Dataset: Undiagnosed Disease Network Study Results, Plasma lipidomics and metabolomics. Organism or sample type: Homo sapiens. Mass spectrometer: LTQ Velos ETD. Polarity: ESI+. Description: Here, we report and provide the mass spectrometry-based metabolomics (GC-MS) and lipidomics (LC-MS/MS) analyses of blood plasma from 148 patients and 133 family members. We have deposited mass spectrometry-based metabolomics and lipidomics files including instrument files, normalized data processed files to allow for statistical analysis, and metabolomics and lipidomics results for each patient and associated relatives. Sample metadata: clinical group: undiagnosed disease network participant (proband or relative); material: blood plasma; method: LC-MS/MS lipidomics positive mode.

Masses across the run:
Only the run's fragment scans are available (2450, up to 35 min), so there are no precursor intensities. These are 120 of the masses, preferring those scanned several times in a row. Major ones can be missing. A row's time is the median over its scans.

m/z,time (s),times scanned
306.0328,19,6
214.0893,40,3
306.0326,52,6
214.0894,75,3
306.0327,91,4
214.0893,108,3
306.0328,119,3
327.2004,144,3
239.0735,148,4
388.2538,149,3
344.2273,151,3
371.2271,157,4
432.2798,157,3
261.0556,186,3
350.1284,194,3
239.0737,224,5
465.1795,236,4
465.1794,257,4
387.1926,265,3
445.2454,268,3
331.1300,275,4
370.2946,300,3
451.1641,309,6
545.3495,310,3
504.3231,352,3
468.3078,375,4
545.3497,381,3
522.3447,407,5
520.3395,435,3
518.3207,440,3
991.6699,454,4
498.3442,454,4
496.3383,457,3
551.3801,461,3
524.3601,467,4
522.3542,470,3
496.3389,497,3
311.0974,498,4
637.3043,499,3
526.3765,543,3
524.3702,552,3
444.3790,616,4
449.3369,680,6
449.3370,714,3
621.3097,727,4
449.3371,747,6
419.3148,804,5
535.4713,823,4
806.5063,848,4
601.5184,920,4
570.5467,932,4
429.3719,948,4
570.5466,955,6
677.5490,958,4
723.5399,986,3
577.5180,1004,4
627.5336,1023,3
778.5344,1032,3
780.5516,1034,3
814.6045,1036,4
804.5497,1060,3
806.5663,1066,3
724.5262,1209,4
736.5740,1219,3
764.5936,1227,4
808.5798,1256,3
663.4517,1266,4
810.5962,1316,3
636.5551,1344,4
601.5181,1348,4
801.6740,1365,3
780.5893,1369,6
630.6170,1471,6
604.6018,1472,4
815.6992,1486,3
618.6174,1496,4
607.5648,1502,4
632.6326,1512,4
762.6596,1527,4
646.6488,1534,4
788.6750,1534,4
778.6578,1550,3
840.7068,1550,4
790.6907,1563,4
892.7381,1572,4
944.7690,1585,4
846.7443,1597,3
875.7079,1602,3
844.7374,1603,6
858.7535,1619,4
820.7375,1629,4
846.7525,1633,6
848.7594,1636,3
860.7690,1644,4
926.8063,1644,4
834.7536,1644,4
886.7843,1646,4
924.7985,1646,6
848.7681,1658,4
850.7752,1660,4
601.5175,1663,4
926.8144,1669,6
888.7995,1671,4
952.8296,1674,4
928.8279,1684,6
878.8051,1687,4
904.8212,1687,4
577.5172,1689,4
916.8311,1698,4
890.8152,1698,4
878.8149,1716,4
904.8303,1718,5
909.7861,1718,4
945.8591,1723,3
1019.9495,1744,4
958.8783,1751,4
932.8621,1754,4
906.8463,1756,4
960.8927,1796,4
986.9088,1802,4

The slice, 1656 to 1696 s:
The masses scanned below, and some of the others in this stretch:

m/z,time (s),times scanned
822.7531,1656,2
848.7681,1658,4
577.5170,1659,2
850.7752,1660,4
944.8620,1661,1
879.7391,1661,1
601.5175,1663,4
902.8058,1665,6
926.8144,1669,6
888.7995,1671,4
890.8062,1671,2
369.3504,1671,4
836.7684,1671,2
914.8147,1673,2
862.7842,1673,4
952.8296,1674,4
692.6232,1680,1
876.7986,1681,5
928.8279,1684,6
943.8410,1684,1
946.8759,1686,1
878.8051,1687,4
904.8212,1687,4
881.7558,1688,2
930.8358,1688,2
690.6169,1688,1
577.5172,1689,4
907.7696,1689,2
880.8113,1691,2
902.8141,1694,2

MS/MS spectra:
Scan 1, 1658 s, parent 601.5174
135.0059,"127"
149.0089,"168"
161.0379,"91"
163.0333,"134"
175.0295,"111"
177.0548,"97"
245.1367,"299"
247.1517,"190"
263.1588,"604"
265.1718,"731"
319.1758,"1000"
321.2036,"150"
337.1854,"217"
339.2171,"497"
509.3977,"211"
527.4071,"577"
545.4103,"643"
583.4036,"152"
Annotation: Tentative composition C39H69O4+. This scan alone may not settle the call. Much of the strong signal is not assigned to this ion.

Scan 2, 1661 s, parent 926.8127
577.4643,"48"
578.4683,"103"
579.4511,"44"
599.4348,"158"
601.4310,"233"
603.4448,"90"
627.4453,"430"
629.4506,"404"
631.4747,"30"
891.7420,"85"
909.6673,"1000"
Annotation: Tentative composition C59H108NO6+. This scan alone may not settle the call. Much of the strong signal is not assigned to this ion.

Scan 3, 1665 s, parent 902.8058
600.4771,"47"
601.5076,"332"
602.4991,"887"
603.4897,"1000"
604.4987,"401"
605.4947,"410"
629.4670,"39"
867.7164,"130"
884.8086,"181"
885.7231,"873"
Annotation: Tentative composition C57H106NO6+. What was isolated is the M+2 isotope of that ion.

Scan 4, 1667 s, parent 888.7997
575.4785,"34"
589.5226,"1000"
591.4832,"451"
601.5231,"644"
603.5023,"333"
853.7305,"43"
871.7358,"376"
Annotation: Tentative composition C56H106NO6+. This scan alone may not settle the call.

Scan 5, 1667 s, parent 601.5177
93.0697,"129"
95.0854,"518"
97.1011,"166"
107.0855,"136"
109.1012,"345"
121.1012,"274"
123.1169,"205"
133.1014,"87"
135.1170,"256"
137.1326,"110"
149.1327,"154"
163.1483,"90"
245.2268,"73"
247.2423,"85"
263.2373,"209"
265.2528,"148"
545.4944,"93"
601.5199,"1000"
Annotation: Tentative composition C39H69O4+. Estimated probability 0.85.
Peak formulas, by exact mass:
601.5199 C39H69O4+ precursor
545.4944 C36H65O3+ (loss of C3H4O)
265.2528 C18H33O+
263.2373 C18H31O+
247.2423 C18H31+
245.2268 C18H29+
163.1483 C12H19+
149.1327 C11H17+
137.1326 C10H17+
135.1170 C10H15+
133.1014 C10H13+
123.1169 C9H15+
121.1012 C9H13+
109.1012 C8H13+
107.0855 C8H11+
97.1011 C7H13+
95.0854 C7H11+
93.0697 C7H9+

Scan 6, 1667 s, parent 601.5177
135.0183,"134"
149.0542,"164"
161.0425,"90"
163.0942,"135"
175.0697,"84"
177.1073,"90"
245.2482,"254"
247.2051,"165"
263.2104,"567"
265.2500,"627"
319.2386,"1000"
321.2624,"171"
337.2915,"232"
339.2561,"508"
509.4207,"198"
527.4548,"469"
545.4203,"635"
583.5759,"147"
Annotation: Tentative composition C39H69O4+. This scan alone may not settle the call. Much of the strong signal is not assigned to this ion.

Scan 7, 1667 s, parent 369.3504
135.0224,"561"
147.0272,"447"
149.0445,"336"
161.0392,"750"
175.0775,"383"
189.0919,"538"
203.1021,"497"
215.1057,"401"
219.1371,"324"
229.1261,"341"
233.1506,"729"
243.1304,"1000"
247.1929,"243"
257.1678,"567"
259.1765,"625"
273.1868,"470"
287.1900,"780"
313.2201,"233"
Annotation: The ion is C27H45+. This scan alone may not settle the call. Much of the strong signal is not assigned to this ion.

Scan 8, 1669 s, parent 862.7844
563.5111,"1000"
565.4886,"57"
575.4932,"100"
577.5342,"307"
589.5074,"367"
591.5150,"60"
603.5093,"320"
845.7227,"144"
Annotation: The ion is C54H104NO6+.

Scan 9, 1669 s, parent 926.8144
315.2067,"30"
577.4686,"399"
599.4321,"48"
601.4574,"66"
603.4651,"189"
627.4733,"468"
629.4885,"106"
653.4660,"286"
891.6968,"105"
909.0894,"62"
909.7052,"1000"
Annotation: Tentative composition C59H108NO6+. Much of the strong signal is not assigned to this ion.

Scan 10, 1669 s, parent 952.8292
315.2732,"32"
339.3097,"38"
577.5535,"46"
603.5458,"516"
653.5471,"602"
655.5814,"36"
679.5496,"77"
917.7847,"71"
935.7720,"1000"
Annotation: The ion is C61H110NO6+. This scan alone may not settle the call.

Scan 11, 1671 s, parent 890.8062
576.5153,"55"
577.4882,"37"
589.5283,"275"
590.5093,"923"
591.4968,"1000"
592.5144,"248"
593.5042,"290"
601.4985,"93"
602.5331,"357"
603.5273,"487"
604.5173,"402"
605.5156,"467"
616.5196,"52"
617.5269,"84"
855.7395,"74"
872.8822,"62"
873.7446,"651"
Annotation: Tentative composition C56H106NO6+. What was isolated is the M+2 isotope of that ion.

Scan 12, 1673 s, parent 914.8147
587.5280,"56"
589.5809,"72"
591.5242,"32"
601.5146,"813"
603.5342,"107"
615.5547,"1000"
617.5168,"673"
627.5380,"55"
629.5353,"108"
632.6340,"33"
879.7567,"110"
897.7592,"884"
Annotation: The ion is C58H108NO6+. This scan alone may not settle the call.

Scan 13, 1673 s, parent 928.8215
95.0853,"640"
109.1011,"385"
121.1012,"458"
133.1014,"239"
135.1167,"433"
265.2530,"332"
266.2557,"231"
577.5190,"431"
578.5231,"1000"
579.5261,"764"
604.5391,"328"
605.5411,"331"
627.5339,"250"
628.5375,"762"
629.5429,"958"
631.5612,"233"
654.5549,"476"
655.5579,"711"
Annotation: The ion is C59H108NO6+. What was isolated is the M+2 isotope of that ion.

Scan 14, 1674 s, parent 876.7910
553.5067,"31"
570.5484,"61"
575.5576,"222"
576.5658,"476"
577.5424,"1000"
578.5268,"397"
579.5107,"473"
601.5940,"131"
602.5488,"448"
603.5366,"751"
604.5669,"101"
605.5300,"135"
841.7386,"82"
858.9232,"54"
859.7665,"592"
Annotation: The ion is C55H104NO6+. What was isolated is the M+2 isotope of that ion. Estimated probability 0.95.

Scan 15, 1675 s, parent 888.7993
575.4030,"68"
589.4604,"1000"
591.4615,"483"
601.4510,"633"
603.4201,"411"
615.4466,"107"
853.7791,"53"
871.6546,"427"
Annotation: The ion is C56H106NO6+. This scan alone may not settle the call. Much of the strong signal is not assigned to this ion.

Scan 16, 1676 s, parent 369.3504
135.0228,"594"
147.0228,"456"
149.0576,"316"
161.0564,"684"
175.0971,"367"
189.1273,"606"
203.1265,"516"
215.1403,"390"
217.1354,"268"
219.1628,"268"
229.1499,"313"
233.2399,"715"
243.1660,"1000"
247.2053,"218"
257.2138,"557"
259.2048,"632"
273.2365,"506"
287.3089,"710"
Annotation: The ion is C27H45+. This scan alone may not settle the call. Much of the strong signal is not assigned to this ion.

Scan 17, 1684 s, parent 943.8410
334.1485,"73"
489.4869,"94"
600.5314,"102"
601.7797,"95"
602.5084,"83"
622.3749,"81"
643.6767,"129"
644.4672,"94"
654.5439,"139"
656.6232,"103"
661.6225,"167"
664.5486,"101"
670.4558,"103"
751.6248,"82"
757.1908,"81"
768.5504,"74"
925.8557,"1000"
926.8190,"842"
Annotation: Tentative composition C59H111N2O6+. This ion alone may not settle the call. Estimated probability 0.83.
Peak formulas, by exact mass:
926.8190 C59H108NO6+ (loss of NH3)
664.5486 C40H74NO6+
661.6225 C42H81N2O3+
656.6232 C43H80N2O2+•
643.6767 C45H87O+

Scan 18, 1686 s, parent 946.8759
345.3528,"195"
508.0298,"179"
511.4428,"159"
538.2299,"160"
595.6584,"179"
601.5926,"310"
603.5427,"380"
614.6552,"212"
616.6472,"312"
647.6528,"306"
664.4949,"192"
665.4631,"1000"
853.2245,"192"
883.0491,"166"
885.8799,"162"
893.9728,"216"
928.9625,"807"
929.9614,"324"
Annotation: Tentative composition C60H116NO6+.

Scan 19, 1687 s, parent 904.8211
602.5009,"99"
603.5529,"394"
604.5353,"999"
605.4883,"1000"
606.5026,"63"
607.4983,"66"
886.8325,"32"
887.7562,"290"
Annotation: Tentative composition C57H108NO6+. What was isolated is the M+2 isotope of that ion.

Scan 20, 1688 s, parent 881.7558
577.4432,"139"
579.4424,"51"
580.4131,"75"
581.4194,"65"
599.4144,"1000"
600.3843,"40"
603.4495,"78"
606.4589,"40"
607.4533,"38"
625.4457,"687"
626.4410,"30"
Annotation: Tentative composition C55H102NaO6+. This scan alone may not settle the call. Much of the strong signal is not assigned to this ion.

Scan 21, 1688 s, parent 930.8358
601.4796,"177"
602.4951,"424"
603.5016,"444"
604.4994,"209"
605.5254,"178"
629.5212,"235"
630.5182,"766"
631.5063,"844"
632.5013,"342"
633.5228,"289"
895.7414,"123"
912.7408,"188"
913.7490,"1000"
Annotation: Tentative composition C59H110NO6+. What was isolated is the M+2 isotope of that ion.

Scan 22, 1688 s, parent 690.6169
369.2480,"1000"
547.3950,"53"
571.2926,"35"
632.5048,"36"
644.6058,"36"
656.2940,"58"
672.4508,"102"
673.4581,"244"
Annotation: Tentative composition C47H80NO2+. This scan alone may not settle the call.

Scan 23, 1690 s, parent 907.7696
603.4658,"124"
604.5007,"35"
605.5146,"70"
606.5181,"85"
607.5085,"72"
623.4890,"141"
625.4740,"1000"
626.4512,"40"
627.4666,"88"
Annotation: The ion is C57H104NaO6+. This scan alone may not settle the call. Much of the strong signal is not assigned to this ion.

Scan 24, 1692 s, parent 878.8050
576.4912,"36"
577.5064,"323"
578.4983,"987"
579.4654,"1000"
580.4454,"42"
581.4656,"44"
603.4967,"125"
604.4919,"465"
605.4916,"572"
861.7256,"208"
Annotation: Tentative composition C55H106NO6+. What was isolated is the M+2 isotope of that ion.

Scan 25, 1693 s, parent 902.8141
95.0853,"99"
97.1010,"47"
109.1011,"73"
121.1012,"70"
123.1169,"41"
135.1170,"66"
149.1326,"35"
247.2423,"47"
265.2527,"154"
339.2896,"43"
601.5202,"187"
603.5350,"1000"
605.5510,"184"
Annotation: Level 3: TG 54:3 | C57H104O6 | [M+NH4]+.
Peak formulas, by exact mass:
605.5510 C39H73O4+
603.5350 C39H71O4+
601.5202 C39H69O4+
339.2896 C21H39O3+
265.2527 C18H33O+
247.2423 C18H31+
135.1170 C10H15+
123.1169 C9H15+
121.1012 C9H13+
109.1011 C8H13+
97.1010 C7H13+
95.0853 C7H11+

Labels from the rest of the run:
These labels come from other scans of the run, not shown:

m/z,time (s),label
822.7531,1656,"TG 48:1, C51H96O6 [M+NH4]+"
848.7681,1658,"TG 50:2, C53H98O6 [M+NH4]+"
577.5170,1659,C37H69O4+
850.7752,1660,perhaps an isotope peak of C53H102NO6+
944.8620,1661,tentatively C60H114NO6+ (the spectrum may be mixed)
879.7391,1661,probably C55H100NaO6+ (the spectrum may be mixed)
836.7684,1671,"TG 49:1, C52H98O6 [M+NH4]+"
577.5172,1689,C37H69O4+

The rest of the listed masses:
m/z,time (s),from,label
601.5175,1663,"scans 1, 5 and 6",tentatively C39H69O4+ (the spectrum may be mixed)
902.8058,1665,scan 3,perhaps an isotope peak of C57H106NO6+
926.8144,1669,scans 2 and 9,tentatively C59H108NO6+ (the spectrum may be mixed)
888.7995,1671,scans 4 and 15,tentatively C56H106NO6+
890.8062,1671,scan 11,perhaps an isotope peak of C56H106NO6+
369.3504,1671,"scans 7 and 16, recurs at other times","probably C27H45+ (the spectrum may be mixed) (perhaps background, or a peak's tail)"
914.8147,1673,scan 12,probably C58H108NO6+
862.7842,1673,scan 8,probably C54H104NO6+
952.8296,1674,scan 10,probably C61H110NO6+
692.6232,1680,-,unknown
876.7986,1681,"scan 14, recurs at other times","perhaps an isotope peak of C55H104NO6+ (perhaps background, or a peak's tail)"
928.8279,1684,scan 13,perhaps an isotope peak of C59H108NO6+
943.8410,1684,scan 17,tentatively C59H111N2O6+
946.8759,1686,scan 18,tentatively C60H116NO6+
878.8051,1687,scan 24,perhaps an isotope peak of C55H106NO6+
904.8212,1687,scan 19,perhaps an isotope peak of C57H108NO6+
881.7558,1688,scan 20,tentatively C55H102NaO6+ (the spectrum may be mixed)
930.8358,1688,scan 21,perhaps an isotope peak of C59H110NO6+
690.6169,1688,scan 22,tentatively C47H80NO2+
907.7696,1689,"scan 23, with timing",probably [M+Na]+ of the molecule that gives 902.8141 (TG 54:3)
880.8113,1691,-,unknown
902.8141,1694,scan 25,"TG 54:3, C57H104O6 [M+NH4]+"

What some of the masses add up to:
- At 1694 s, 2 masses probably come from one molecule, TG 54:3 (C57H104O6): 902.8141 [M+NH4]+ and 907.7696 [M+Na]+.